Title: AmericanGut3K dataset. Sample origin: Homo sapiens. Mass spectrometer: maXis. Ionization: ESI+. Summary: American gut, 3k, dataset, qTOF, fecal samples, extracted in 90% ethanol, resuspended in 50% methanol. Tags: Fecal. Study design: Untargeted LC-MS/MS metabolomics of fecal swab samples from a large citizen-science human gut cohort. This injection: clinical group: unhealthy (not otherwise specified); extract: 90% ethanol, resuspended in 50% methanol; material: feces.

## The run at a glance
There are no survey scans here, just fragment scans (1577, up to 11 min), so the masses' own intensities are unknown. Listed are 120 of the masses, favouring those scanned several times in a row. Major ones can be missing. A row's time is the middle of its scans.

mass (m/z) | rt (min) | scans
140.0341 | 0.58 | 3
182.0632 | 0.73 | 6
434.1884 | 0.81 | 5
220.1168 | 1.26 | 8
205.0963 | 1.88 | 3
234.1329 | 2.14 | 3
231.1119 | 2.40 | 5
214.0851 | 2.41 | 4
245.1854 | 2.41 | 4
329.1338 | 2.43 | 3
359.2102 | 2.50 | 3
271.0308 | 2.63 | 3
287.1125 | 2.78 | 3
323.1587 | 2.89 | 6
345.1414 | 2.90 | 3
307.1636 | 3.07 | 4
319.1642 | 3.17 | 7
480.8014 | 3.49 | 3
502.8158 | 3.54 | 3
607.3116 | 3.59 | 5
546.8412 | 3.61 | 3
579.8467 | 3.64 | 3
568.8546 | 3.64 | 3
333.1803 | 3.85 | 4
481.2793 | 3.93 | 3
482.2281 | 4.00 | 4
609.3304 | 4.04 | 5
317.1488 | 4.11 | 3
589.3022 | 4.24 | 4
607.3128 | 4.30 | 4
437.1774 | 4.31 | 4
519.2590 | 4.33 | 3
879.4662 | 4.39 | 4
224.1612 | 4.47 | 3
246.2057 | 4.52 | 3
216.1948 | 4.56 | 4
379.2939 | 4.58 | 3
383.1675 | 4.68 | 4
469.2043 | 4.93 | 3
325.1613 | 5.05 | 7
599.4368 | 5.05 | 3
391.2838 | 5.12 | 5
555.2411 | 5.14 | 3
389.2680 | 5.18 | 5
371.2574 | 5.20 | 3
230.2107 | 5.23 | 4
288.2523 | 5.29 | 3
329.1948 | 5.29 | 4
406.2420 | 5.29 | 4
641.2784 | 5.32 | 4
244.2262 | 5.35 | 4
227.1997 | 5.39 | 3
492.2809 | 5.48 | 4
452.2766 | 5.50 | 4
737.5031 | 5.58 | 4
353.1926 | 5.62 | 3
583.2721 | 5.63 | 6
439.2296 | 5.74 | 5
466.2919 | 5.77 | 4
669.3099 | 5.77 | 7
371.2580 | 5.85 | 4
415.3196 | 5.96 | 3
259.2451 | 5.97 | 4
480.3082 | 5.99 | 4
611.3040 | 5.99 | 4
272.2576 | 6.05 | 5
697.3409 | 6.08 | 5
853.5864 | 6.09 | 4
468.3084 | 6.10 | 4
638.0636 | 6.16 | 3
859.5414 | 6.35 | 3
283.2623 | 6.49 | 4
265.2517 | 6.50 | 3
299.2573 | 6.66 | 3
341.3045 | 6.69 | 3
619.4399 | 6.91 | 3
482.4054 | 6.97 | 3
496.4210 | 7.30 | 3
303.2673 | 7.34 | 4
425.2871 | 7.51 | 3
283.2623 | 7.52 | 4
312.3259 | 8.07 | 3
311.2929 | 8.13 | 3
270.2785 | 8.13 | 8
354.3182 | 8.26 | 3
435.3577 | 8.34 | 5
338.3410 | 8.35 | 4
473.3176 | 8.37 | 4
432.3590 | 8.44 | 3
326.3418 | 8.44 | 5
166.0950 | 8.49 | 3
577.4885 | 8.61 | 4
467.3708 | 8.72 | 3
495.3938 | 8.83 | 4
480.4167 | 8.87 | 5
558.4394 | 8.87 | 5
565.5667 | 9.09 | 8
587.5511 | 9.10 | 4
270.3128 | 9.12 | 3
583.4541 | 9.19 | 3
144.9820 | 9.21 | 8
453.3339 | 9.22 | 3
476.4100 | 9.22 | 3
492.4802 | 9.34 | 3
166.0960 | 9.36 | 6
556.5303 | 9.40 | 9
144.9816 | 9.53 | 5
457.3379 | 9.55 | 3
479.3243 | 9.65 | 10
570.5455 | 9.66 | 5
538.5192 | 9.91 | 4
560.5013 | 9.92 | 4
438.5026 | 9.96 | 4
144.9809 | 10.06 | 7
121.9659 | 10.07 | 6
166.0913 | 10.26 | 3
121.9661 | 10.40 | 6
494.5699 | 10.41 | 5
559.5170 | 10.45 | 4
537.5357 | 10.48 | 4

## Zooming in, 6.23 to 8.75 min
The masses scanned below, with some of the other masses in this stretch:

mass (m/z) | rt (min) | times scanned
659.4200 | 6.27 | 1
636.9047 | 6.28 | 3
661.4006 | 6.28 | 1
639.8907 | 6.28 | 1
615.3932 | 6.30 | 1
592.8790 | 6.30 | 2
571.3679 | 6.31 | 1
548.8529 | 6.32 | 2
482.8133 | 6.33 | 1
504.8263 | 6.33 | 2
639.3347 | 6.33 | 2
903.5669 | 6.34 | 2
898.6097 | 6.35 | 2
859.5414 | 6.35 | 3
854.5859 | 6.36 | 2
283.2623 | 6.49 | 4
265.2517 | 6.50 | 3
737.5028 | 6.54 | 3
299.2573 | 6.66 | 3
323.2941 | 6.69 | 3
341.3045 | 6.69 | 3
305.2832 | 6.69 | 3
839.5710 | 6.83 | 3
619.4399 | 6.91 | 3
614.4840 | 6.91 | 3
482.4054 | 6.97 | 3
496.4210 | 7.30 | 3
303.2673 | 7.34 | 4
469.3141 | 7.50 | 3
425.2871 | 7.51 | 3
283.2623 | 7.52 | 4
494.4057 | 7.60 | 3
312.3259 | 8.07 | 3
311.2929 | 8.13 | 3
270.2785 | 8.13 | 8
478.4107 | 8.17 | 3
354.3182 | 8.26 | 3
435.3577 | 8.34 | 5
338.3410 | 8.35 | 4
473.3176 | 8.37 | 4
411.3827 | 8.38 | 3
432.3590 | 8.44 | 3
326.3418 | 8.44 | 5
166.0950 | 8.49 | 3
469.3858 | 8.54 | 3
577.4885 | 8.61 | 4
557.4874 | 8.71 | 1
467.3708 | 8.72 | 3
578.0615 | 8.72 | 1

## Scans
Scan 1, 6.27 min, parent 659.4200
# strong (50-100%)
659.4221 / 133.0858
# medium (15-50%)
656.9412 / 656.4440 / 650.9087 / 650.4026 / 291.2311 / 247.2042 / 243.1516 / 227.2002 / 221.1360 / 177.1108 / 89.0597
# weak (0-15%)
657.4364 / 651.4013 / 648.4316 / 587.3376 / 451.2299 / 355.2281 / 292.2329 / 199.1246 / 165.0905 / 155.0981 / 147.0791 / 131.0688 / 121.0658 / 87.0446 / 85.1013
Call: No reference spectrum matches. No formula scored well. Fragments with one fitting formula: 133.0858 C6H13O3+, 89.0597 C4H9O2+, 87.0446 C4H7O2+, 85.1013 C6H13+. Commonly read as 133.0858 (polyethylene glycol unit), 89.0597 (polyethylene glycol unit), though other structures fit.

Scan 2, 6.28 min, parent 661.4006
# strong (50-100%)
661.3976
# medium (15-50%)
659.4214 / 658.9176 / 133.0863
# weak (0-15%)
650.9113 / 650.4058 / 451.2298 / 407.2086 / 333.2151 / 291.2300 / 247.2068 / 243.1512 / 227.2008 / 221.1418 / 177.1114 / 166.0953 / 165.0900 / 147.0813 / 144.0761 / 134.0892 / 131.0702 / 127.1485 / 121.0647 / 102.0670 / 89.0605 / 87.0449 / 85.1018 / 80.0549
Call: Best ion formula, uncertain: C30H61O15+.

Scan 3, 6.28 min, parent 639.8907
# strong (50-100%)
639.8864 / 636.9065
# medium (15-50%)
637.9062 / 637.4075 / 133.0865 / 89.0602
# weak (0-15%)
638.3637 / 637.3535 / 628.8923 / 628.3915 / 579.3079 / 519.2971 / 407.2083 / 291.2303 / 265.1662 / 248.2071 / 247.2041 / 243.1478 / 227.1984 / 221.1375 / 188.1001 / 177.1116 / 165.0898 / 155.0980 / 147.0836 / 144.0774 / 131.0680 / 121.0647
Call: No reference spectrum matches. No formula scored well. Fragments with one fitting formula: 121.0647 C8H9O+, 89.0602 C4H9O2+. Commonly read as 89.0602 (polyethylene glycol unit), though other structures fit.

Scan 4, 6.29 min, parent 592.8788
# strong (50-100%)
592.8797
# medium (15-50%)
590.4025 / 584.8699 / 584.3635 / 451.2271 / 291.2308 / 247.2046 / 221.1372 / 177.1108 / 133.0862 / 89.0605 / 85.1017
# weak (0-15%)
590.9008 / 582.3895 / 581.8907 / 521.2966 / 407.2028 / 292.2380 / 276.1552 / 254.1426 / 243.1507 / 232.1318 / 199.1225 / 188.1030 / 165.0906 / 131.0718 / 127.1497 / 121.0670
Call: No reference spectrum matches. No formula scored well. Fragments with one fitting formula: 133.0862 C6H13O3+, 85.1017 C6H13+. Commonly read as 133.0862 (polyethylene glycol unit), though other structures fit.

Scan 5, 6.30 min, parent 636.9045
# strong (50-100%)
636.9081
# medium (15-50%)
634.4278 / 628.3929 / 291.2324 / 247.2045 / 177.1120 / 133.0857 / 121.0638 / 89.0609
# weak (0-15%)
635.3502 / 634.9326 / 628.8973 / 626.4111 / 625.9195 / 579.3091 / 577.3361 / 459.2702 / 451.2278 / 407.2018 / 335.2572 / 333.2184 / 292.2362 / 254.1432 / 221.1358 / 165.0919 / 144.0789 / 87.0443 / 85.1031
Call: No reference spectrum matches. No formula scored well. Fragments with one fitting formula: 133.0857 C6H13O3+, 87.0443 C4H7O2+. Commonly read as 133.0857 (polyethylene glycol unit), though other structures fit.

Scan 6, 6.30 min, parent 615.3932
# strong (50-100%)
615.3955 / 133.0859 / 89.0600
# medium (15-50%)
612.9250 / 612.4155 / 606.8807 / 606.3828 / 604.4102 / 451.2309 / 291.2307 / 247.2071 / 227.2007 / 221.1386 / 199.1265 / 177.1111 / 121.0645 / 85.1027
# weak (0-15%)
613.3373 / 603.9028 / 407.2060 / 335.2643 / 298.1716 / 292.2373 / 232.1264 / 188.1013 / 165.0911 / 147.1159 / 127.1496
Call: Best ion formula, uncertain: C29H59O13+. A better scan would help confirm this.

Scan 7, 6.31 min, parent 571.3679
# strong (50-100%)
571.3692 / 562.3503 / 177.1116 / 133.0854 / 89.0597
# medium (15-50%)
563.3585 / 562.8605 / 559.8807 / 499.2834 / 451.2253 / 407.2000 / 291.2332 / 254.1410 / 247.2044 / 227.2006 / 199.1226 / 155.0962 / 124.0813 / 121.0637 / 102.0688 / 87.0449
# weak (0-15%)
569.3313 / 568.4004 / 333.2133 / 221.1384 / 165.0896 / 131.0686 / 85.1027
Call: Best ion formula, uncertain: C27H55O12+. A better scan would help confirm this.

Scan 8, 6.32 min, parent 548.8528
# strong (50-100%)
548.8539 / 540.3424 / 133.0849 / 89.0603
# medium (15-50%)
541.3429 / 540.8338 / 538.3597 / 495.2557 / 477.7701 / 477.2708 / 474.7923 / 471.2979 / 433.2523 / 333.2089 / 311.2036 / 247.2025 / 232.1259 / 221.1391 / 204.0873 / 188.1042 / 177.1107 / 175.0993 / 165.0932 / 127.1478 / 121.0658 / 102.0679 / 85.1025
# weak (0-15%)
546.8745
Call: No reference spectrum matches. No formula scored well. Fragments with one fitting formula: 127.1478 C9H19+, 89.0603 C4H9O2+. Commonly read as 89.0603 (polyethylene glycol unit), though other structures fit.

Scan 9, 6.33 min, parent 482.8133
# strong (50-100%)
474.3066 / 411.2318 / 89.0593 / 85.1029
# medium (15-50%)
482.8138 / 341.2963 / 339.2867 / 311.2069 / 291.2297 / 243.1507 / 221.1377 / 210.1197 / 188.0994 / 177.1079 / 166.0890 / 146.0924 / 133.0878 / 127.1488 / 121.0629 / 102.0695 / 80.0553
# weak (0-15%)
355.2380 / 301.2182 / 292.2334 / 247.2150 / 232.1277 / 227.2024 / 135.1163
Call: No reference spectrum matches. No formula scored well. Fragments with one fitting formula: 135.1163 C10H15+, 89.0593 C4H9O2+. Commonly read as 89.0593 (polyethylene glycol unit), though other structures fit.

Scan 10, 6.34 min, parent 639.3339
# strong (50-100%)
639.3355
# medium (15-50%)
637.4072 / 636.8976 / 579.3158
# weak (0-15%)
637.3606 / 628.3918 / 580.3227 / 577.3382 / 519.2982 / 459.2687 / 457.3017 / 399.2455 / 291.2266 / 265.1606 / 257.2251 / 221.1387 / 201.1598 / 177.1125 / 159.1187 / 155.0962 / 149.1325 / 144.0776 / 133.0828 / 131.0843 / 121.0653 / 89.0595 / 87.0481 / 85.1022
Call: Best ion formula, uncertain: C31H52NaO12+. A better scan would help confirm this.

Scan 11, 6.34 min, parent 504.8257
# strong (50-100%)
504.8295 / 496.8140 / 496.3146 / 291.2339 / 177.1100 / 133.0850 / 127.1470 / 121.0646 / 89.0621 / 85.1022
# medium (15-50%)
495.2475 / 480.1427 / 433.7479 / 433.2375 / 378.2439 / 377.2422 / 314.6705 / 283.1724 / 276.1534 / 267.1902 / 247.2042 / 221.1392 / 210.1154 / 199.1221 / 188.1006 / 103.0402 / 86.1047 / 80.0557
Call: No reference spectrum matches. No formula scored well. Fragments with one fitting formula: 127.1470 C9H19+, 121.0646 C8H9O+.

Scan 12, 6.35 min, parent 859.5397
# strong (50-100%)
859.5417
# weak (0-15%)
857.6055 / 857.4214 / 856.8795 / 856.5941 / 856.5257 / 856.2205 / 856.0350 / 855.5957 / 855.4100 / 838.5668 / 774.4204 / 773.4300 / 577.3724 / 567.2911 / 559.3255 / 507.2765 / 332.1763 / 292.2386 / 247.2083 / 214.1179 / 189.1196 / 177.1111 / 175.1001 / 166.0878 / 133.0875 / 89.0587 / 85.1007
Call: Best ion formula, uncertain: C43H80NaO15+. A better scan would help confirm this.

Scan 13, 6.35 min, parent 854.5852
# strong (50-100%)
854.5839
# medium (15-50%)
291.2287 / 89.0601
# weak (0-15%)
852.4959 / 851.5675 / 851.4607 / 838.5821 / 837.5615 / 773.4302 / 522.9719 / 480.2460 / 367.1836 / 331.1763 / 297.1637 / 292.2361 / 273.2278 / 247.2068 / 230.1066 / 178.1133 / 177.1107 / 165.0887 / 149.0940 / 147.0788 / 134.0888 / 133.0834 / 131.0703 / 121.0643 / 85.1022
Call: Best ion formula, uncertain: C43H84NO15+. A better scan would help confirm this.

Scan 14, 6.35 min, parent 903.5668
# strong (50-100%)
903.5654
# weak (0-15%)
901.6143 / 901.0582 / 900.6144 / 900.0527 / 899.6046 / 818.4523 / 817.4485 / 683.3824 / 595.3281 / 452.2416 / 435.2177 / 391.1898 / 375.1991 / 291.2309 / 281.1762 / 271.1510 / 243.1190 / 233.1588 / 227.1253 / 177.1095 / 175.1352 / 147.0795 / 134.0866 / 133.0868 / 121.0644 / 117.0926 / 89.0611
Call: Best ion formula, uncertain: C45H84NaO16+. Another ion of the same compound would help confirm this.

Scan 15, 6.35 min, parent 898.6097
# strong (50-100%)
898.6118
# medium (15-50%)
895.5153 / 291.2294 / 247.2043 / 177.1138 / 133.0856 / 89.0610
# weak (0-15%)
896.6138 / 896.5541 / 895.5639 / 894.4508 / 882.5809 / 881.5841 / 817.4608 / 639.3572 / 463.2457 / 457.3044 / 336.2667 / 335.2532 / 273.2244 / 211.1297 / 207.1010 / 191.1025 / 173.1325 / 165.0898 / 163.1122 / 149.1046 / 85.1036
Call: Best ion formula, uncertain: C45H88NO16+. Confidence 0.75. Likely class: Phenol ethers.

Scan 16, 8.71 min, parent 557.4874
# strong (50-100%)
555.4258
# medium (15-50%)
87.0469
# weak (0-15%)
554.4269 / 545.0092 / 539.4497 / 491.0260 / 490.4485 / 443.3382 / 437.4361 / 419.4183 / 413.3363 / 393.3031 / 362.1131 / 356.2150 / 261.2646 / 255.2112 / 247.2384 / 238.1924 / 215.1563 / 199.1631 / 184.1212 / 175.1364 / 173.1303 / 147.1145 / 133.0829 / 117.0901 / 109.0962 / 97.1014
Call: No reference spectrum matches. No formula scored well. Fragments with one fitting formula: 97.1014 C7H13+.

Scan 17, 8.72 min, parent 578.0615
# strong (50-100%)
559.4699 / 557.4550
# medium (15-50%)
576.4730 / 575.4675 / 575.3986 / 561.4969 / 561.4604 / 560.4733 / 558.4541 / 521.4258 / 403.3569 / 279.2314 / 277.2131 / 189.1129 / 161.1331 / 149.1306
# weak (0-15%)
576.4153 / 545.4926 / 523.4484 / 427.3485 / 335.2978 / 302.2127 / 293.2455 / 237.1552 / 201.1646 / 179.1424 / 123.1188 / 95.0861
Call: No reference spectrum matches. No formula scored well. Fragments with one fitting formula: 95.0861 C7H11+.

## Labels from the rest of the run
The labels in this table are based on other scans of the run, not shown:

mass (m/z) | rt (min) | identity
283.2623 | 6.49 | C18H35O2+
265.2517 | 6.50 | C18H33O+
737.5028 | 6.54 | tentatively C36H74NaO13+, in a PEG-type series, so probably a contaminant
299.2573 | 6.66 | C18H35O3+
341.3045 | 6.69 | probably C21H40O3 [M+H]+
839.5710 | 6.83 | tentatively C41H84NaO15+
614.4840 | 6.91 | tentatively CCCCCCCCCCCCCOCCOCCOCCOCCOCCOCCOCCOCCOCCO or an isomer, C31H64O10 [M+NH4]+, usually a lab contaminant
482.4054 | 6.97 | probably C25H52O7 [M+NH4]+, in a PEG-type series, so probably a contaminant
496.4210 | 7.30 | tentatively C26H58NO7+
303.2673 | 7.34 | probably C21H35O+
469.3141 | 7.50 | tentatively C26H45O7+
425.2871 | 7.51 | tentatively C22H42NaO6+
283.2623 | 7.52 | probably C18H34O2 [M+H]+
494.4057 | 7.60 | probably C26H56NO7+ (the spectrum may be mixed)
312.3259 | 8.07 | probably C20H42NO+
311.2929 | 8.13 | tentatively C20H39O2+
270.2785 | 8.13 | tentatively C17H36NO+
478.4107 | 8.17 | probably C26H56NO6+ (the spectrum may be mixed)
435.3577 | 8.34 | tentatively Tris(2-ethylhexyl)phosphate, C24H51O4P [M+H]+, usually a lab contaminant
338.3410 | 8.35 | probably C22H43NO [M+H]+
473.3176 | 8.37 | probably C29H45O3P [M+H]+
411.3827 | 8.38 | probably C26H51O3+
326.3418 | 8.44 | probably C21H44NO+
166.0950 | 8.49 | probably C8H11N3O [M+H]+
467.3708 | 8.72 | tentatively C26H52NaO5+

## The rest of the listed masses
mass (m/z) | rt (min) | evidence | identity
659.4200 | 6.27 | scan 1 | unlabelled
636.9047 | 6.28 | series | probably an ethoxylated polymer, in a series 44.026 Da apart in neutral mass
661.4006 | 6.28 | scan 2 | tentatively C30H61O15+
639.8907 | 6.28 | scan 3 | unlabelled
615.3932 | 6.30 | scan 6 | tentatively C29H59O13+
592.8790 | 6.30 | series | probably an ethoxylated polymer, in a series 44.026 Da apart in neutral mass
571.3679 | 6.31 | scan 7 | tentatively C27H55O12+
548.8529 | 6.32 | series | probably an ethoxylated polymer, in a series 44.026 Da apart in neutral mass
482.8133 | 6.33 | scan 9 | unlabelled
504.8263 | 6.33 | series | probably an ethoxylated polymer, in a series 44.026 Da apart in neutral mass
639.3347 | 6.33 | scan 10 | tentatively C31H52NaO12+
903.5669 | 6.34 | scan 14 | tentatively C45H84NaO16+
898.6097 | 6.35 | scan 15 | tentatively C45H88NO16+
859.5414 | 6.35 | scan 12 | tentatively C43H80NaO15+
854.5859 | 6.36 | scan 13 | tentatively C43H84NO15+
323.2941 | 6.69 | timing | probably [M+H-H2O]+ of the molecule that gives 341.3045 (C21H40O3)
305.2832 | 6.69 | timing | probably [M+H-2H2O]+ of the molecule that gives 341.3045 (C21H40O3)
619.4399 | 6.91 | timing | probably [M+Na]+ of the molecule that gives 614.4840 (tentatively CCCCCCCCCCCCCOCCOCCOCCOCCOCCOCCOCCOCCOCCO or an isomer), usually a lab contaminant
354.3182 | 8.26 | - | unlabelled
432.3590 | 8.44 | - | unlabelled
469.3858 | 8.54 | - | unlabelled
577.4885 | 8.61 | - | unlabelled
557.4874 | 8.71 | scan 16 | unlabelled
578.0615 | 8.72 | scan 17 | unlabelled

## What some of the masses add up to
- At 6.69 min, 3 masses probably come from one molecule, C21H40O3: 341.3045 [M+H]+, 323.2941 [M+H-H2O]+ and 305.2832 [M+H-2H2O]+.
- At 6.91 min, 2 masses probably come from one molecule, tentatively CCCCCCCCCCCCCOCCOCCOCCOCCOCCOCCOCCOCCOCCO or an isomer (C31H64O10), usually a lab contaminant: 614.4840 [M+NH4]+ and 619.4399 [M+Na]+.